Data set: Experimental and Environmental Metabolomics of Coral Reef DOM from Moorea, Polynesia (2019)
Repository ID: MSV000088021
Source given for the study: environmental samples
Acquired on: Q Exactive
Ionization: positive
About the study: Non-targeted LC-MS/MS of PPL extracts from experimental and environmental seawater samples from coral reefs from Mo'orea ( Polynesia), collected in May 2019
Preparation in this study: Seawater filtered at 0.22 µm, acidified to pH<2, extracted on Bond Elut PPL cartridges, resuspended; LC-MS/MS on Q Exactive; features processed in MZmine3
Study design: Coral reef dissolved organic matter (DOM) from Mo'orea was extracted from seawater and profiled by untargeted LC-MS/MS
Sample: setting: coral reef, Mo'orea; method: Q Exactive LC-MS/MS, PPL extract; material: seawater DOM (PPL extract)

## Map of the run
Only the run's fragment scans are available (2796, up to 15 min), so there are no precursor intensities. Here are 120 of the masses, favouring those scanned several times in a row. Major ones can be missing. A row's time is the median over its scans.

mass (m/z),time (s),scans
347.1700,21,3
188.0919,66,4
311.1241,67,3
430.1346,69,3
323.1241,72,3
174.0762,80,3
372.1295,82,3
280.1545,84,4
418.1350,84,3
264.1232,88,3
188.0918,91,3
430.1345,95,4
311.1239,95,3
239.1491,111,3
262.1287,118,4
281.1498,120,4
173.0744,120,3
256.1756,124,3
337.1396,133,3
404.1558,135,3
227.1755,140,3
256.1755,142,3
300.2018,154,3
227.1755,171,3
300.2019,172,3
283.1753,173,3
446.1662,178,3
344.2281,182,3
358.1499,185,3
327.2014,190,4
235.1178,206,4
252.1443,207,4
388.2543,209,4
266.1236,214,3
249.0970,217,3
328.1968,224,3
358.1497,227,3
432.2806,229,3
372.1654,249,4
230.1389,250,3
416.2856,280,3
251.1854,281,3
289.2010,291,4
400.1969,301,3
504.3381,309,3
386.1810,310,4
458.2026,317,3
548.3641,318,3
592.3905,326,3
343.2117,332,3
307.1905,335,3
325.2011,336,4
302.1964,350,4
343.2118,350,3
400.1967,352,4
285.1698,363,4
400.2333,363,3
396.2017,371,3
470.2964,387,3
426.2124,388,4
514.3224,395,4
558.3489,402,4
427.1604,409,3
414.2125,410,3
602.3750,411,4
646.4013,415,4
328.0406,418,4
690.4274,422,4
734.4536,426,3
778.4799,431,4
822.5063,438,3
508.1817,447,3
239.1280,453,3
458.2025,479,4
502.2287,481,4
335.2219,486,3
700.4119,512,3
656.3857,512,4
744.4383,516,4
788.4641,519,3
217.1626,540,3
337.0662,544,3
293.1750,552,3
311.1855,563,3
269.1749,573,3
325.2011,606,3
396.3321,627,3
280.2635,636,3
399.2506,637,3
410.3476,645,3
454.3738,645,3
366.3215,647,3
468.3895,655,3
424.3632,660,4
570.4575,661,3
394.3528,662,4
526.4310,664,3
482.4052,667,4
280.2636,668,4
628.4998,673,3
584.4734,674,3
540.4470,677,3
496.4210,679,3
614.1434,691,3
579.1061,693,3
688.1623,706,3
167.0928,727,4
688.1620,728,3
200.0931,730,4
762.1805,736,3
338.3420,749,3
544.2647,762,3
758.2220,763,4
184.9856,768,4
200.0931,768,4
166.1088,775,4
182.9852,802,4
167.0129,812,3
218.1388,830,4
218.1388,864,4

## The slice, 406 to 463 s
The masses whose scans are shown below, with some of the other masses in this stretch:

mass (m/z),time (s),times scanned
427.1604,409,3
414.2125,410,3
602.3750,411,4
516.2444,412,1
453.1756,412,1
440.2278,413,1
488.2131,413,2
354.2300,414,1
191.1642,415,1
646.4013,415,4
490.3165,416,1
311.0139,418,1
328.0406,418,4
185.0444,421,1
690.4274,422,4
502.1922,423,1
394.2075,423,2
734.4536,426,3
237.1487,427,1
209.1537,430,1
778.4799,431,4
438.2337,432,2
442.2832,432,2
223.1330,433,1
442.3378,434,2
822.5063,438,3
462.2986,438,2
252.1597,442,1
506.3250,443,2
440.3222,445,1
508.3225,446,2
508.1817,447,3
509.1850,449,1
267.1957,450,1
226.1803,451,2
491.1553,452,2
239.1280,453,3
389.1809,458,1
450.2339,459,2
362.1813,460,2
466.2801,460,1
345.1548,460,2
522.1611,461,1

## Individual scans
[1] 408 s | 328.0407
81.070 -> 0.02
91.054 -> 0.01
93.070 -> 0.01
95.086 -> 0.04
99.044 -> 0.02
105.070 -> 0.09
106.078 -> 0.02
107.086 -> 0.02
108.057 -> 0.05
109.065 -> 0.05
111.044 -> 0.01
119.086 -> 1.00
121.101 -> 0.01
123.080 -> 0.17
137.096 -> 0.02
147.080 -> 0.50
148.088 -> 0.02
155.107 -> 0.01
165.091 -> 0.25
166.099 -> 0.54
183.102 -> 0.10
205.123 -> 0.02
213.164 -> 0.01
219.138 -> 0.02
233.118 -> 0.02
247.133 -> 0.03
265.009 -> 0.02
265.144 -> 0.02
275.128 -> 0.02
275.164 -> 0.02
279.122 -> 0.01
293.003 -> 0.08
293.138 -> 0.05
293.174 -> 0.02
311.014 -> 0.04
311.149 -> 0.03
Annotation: Formula candidates: C14H15ClNO4S+, score 0.37. Small ions: 123.080 C8H11O+, 119.086 C9H11+, 105.070 C8H9+.

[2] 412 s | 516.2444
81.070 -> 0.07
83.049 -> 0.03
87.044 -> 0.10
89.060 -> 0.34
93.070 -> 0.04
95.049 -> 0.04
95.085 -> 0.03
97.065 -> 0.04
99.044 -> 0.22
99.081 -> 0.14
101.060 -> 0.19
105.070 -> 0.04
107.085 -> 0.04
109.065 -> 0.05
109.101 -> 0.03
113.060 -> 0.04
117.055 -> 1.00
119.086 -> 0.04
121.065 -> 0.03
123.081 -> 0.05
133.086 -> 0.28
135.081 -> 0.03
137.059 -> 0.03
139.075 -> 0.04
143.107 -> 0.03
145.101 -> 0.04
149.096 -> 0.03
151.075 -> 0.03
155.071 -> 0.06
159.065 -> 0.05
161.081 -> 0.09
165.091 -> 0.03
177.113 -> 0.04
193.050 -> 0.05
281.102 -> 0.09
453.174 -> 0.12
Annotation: C24H38NO11+; most likely C24H34O11 as [M+NH4]+. No structure assigned. (p = 0.87).
Peak formulas, by exact mass: 81.070 = C6H9+; 87.044 = C4H7O2+; 89.060 = C4H9O2+; 95.049 = C6H7O+; 99.044 = C5H7O2+; 99.081 = C6H11O+; 101.060 = C5H9O2+; 107.085 = C8H11+; 109.065 = C7H9O+; 117.055 = C5H9O3+; 123.081 = C8H11O+; 133.086 = C6H13O3+; 155.071 = C8H11O3+; 159.065 = C7H11O4+; 161.081 = C7H13O4+; 193.050 = C10H9O4+; 281.102 = C14H17O6+

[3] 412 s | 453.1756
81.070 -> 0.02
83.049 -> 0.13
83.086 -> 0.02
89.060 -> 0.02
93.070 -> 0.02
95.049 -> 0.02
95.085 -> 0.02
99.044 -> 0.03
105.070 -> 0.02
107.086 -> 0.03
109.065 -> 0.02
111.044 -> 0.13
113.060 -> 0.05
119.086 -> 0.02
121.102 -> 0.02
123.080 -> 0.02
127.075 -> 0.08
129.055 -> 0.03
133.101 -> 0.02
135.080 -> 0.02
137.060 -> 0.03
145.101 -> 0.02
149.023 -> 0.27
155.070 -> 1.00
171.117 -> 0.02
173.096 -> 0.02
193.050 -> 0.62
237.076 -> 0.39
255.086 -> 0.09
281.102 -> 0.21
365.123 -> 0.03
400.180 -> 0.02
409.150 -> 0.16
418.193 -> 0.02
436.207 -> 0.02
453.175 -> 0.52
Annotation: Tentatively O=C1CCCCC(=O)OCCOCCOC(=O)c2cccc(c2)C(=O)OCCOCCO1 or a related isomer (C22H28O10, [M+H]+). (p = 0.51).
Peak formulas, by exact mass: 83.049 = C5H7O+; 111.044 = C6H7O2+; 113.060 = C6H9O2+; 127.075 = C7H11O2+; 149.023 = C8H5O3+; 155.070 = C8H11O3+; 193.050 = C10H9O4+; 237.076 = C12H13O5+; 255.086 = C12H15O6+; 281.102 = C14H17O6+; 409.150 = C20H25O9+; 453.175 = precursor

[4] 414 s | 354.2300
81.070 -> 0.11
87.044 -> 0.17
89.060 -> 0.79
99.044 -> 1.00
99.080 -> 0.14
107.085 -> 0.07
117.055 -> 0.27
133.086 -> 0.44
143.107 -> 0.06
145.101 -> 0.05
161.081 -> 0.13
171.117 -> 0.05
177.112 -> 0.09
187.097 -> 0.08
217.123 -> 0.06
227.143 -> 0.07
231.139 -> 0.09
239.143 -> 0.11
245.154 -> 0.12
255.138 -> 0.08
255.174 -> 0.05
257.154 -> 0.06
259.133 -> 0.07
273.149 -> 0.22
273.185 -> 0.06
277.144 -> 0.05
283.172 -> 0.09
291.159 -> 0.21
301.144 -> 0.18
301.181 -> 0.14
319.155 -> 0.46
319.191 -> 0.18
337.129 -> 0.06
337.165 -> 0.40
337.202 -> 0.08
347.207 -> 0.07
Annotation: Reads as calcium adduct ion (CaC16H37NO3Na+). (p = 0.51)

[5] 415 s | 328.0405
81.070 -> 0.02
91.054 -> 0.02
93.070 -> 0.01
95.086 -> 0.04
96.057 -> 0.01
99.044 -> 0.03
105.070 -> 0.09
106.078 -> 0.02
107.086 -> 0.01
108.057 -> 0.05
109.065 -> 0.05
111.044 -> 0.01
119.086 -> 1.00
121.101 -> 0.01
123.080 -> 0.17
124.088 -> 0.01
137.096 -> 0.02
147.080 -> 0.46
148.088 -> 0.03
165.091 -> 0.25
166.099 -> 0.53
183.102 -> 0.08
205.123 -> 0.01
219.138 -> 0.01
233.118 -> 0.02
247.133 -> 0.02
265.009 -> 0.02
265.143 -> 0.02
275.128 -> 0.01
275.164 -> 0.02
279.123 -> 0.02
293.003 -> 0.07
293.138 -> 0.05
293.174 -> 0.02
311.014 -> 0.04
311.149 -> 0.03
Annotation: Formula candidates: C14H15ClNO4S+, score 0.37. Small ions: 123.080 C8H11O+, 119.086 C9H11+, 105.070 C8H9+.

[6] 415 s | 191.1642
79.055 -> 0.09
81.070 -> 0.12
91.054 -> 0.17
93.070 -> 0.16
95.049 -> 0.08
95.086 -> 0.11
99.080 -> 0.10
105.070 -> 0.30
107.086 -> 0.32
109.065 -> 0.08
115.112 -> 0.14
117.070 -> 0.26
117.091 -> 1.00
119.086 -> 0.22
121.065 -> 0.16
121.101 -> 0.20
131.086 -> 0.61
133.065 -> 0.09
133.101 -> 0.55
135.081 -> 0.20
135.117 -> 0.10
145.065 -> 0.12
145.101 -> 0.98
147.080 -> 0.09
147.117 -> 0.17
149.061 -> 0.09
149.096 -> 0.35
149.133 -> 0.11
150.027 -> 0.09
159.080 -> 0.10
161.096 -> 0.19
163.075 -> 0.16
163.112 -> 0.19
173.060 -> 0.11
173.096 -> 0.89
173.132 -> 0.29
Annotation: C10H23O3+; most likely C10H22O3 as [M+H]+. No structure assigned. Some main peaks are unassigned, so the spectrum may be mixed.

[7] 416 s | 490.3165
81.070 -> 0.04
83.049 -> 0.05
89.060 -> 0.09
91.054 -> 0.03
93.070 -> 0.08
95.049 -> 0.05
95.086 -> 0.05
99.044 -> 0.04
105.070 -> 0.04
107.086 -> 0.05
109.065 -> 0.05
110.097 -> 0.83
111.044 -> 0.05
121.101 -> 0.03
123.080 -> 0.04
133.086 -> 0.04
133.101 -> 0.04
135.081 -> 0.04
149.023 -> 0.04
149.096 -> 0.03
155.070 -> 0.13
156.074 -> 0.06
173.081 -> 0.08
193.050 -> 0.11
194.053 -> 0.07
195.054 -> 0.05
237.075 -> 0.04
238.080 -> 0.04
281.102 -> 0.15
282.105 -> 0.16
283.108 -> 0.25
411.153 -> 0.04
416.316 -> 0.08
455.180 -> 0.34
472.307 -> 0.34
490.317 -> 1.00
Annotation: Ion formula C28H44NO6+; adduct and structure open. This scan alone may not settle the call. (p = 0.94).
Peak formulas, by exact mass: 81.070 = C6H9+; 83.049 = C5H7O+; 93.070 = C7H9+; 95.049 = C6H7O+; 95.086 = C7H11+; 99.044 = C5H7O2+; 105.070 = C8H9+; 107.086 = C8H11+; 109.065 = C7H9O+; 110.097 = C7H12N+; 111.044 = C6H7O2+; 121.101 = C9H13+; 123.080 = C8H11O+; 133.101 = C10H13+; 135.081 = C9H11O+; 149.023 = C8H5O3+; 149.096 = C10H13O+; 155.070 = C8H11O3+; 173.081 = C8H13O4+; 193.050 = C10H9O4+; 237.075 = C12H13O5+; 281.102 = C14H17O6+; 416.316 = C26H42NO3+; 472.307 = C28H42NO5+; 490.317 = precursor
Possible structures for C28H43NO6 [M+H]+ (probability): Borrelidin, CC1CC(C)CC(C)C(O)C(C#N)=CC=CCC(C2CCCC2C(=O)O)OC(=O)CC(O)C(C)C1, p=0.11; other, p=0.89

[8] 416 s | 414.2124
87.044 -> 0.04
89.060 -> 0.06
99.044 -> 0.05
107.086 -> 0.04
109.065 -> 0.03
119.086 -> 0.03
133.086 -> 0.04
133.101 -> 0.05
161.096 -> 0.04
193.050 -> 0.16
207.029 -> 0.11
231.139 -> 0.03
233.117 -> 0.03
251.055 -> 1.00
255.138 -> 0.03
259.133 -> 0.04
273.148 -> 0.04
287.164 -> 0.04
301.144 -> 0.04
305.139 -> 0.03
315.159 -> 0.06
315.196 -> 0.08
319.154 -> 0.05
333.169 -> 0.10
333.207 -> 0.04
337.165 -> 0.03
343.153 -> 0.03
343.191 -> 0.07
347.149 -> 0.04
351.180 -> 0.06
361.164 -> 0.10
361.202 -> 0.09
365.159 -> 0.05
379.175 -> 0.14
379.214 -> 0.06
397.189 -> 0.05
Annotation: C20H32NO8+; most likely C20H28O8 as [M+NH4]+. No structure assigned. Some main peaks are unassigned, so the spectrum may be mixed.

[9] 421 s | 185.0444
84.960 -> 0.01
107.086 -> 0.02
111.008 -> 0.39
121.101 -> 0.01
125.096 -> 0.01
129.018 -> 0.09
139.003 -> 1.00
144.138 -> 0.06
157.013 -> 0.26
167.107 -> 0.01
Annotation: Ion formula C8H9O5+; adduct and structure open. (p = 1.00).
Peak formulas, by exact mass: 111.008 = C5H3O3+; 129.018 = C5H5O4+; 157.013 = C6H5O5+
Possible structures (probability): 3-ethoxycarbonylpent-2-enedioic acid, CCOC(=O)C(=CC(=O)O)CC(=O)O as [M+H-H2O]+, p=0.25; ethyl 2-(2,5-dioxofuran-3-yl)acetate, CCOC(=O)CC1=CC(=O)OC1=O as [M+H]+, p=0.18; Ethyl aconitate, CCOC(=O)C=C(CC(=O)O)C(=O)O as [M+H-H2O]+, p=0.13; ethyl (2E)-2-(4-hydroxy-5-oxofuran-2-ylidene)acetate, CCOC(=O)C=C1C=C(O)C(=O)O1 as [M+H]+, p=0.04; other, p=0.40

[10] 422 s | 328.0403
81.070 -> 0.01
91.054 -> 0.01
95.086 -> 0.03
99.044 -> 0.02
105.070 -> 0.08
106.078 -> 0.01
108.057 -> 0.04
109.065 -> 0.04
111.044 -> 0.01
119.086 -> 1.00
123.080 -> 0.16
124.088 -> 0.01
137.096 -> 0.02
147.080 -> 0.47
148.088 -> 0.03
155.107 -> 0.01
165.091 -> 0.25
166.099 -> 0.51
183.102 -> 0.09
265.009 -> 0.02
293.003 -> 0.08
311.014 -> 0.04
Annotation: Formula candidates: C14H15ClNO4S+, score 0.30. Small ions: 123.080 C8H11O+, 119.086 C9H11+, 105.070 C8H9+.

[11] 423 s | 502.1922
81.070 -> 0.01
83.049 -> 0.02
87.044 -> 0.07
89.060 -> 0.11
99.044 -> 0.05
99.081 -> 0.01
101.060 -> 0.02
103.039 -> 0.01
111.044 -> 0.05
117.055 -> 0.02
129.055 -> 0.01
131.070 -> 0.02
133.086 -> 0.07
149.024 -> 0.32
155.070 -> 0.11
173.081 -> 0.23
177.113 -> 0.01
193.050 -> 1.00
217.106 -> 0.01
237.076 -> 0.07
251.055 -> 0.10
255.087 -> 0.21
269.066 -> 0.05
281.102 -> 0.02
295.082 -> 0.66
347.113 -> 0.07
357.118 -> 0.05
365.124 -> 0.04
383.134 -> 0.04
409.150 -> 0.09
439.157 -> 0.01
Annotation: C22H32NO12+; most likely C22H28O12 as [M+NH4]+. No structure assigned. (p = 0.99). Class: Carboxylic acids and derivatives.
Peak formulas, by exact mass: 87.044 = C4H7O2+; 89.060 = C4H9O2+; 99.044 = C5H7O2+; 111.044 = C6H7O2+; 133.086 = C6H13O3+; 149.024 = C8H5O3+; 155.070 = C8H11O3+; 173.081 = C8H13O4+; 193.050 = C10H9O4+; 237.076 = C12H13O5+; 251.055 = C12H11O6+; 255.087 = C12H15O6+; 269.066 = C12H13O7+; 295.082 = C14H15O7+; 357.118 = C16H21O9+; 409.150 = C20H25O9+

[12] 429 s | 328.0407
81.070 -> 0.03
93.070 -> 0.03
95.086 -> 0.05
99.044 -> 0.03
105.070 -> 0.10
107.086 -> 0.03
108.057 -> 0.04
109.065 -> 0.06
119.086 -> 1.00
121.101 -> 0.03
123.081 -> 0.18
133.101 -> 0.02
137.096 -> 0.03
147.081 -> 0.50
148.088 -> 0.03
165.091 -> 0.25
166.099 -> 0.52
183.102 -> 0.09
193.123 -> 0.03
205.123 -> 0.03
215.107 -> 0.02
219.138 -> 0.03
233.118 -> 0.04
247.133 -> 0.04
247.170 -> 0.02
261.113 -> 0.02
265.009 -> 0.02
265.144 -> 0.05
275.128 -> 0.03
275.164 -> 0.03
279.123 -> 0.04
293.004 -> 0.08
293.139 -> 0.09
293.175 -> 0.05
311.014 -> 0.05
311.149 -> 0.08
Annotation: Formula candidates: C14H15ClNO4S+, score 0.42. Small ions: 123.081 C8H11O+, 119.086 C9H11+, 109.065 C7H9O+, 105.070 C8H9+.

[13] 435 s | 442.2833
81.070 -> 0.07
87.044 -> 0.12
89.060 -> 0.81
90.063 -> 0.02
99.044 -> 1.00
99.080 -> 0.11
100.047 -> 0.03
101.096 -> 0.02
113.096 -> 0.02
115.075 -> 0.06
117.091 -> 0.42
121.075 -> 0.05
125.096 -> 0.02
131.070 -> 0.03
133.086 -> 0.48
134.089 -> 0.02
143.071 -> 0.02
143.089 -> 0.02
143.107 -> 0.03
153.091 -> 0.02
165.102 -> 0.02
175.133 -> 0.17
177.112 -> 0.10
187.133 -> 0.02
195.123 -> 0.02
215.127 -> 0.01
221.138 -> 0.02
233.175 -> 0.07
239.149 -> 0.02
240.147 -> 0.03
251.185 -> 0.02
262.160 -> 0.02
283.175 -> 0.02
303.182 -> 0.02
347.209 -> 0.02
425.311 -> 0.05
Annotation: Formula candidates: C20H44NO7S+, score 0.11. Small ions: 133.086 C6H13O3+, 117.091 C6H13O2+, 115.075 C6H11O2+, 99.080 C6H11O+, 99.044 C5H7O2+, 89.060 C4H9O2+, 87.044 C4H7O2+, 81.070 C6H9+.

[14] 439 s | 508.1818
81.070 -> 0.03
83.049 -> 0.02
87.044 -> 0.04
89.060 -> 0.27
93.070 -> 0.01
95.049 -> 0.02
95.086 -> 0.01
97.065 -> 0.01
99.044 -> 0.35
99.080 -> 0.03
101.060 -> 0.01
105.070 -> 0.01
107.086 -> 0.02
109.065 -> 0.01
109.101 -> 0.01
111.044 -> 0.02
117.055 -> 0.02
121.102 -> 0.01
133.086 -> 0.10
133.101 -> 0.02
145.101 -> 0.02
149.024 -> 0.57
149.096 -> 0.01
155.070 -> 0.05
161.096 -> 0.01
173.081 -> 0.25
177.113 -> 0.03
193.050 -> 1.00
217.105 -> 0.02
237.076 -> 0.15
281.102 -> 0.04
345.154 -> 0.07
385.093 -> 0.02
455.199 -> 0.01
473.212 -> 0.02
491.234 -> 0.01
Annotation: C24H30NO11+; most likely C24H26O11 as [M+NH4]+. No structure assigned. (p = 0.95). Class: Carboxylic acids and derivatives.
Peak formulas, by exact mass: 89.060 = C4H9O2+; 99.044 = C5H7O2+; 133.086 = C6H13O3+; 149.024 = C8H5O3+; 155.070 = C8H11O3+; 173.081 = C8H13O4+; 193.050 = C10H9O4+; 237.076 = C12H13O5+; 281.102 = C14H17O6+; 345.154 = C16H25O8+

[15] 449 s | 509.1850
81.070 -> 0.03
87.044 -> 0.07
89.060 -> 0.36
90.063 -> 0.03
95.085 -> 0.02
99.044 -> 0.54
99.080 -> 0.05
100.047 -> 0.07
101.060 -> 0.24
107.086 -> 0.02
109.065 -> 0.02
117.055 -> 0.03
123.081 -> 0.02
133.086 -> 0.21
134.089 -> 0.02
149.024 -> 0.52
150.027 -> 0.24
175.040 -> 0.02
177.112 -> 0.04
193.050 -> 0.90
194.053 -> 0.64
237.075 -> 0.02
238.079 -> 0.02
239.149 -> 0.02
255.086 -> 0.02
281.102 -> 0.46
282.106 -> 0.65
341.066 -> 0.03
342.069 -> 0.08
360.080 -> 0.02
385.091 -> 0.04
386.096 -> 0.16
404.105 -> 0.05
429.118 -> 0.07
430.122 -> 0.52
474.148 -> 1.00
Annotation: C24H30NO11+; most likely C24H26O11 as [M+NH4]+. No structure assigned. The selected precursor is its M+1 isotope peak. (p = 0.87)

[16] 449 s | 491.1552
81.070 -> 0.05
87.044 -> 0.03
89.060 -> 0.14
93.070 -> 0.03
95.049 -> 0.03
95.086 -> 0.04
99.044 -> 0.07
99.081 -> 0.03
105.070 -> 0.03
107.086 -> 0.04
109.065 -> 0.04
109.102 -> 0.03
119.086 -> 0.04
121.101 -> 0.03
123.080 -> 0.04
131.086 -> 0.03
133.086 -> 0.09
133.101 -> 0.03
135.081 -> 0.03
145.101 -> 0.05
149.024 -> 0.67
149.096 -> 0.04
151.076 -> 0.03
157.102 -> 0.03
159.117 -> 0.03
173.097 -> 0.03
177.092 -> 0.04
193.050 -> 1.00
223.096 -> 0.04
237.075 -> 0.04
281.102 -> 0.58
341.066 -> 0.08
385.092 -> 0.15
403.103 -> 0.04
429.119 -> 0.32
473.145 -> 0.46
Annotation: Ion formula C24H27O11+; adduct and structure open. (p = 0.99). Class: Carboxylic acids and derivatives.
Peak formulas, by exact mass: 81.070 = C6H9+; 89.060 = C4H9O2+; 99.044 = C5H7O2+; 107.086 = C8H11+; 119.086 = C9H11+; 133.086 = C6H13O3+; 145.101 = C11H13+; 149.024 = C8H5O3+; 149.096 = C10H13O+; 193.050 = C10H9O4+; 281.102 = C14H17O6+; 341.066 = C18H13O7+; 385.092 = C20H17O8+; 429.119 = C22H21O9+; 473.145 = C24H25O10+

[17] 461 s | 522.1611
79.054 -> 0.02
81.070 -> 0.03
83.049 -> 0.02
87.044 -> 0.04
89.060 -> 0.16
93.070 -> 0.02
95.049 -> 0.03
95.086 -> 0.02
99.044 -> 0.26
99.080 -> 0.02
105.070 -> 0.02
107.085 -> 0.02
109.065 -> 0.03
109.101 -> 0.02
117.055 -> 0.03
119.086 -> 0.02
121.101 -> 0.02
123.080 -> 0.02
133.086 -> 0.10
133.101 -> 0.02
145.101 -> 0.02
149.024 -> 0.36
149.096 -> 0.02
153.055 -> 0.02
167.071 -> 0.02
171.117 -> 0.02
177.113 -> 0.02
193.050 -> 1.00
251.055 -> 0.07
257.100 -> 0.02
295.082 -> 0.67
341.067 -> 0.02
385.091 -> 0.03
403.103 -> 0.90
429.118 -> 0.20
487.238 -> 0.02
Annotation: C24H28NO12+; most likely C24H24O12 as [M+NH4]+. No structure assigned. (p = 0.99).
Peak formulas, by exact mass: 89.060 = C4H9O2+; 99.044 = C5H7O2+; 133.086 = C6H13O3+; 149.024 = C8H5O3+; 193.050 = C10H9O4+; 251.055 = C12H11O6+; 295.082 = C14H15O7+; 403.103 = C20H19O9+; 429.118 = C22H21O9+

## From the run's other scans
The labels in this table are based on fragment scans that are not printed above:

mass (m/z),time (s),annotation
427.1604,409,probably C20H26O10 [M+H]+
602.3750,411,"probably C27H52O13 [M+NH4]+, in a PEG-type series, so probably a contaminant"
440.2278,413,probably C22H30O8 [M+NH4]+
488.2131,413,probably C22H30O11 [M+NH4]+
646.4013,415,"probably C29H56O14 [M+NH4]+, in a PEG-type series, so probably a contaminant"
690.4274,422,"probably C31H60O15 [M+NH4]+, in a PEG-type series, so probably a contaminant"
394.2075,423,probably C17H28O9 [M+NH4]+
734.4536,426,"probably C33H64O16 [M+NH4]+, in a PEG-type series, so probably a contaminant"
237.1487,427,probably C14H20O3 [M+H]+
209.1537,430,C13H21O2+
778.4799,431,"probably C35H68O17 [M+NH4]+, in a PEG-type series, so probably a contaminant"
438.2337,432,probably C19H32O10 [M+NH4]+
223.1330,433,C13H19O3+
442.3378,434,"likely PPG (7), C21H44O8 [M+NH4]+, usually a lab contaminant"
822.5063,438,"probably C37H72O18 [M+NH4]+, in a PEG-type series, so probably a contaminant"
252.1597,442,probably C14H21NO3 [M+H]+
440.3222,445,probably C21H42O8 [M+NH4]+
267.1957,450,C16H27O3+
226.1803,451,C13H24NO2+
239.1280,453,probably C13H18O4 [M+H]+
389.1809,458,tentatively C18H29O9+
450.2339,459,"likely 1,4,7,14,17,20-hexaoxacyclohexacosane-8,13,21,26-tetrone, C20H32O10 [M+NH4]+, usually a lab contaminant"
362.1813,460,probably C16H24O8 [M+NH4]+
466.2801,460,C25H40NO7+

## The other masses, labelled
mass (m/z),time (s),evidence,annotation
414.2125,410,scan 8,probably C20H28O8 [M+NH4]+ (the spectrum may be mixed)
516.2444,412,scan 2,probably C24H34O11 [M+NH4]+
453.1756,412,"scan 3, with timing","tentatively O=C1CCCCC(=O)OCCOCCOC(=O)c2cccc(c2)C(=O)OCCOCCO1 or an isomer, C22H28O10 [M+H]+, usually a lab contaminant, though it may just be [M+H-H2O]+ of the molecule that gives 488.2131 (C22H30O11)"
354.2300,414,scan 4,probably a calcium adduct ion
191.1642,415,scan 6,probably C10H22O3 [M+H]+ (the spectrum may be mixed)
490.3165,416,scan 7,probably C28H44NO6+
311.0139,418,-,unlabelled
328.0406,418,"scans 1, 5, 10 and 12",unlabelled
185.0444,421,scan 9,C8H9O5+
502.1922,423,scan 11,probably C22H28O12 [M+NH4]+
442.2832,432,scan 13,unlabelled
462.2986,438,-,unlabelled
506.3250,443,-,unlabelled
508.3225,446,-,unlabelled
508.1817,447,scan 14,probably C24H26O11 [M+NH4]+
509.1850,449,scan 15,perhaps an isotope peak of C24H30NO11+
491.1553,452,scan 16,C24H27O11+
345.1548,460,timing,probably [M+H]+ of the molecule that gives 362.1813 (C16H24O8)
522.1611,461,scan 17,probably C24H24O12 [M+NH4]+

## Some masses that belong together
- At 460 s, 2 masses probably come from one molecule, C16H24O8: 362.1813 [M+NH4]+ and 345.1548 [M+H]+.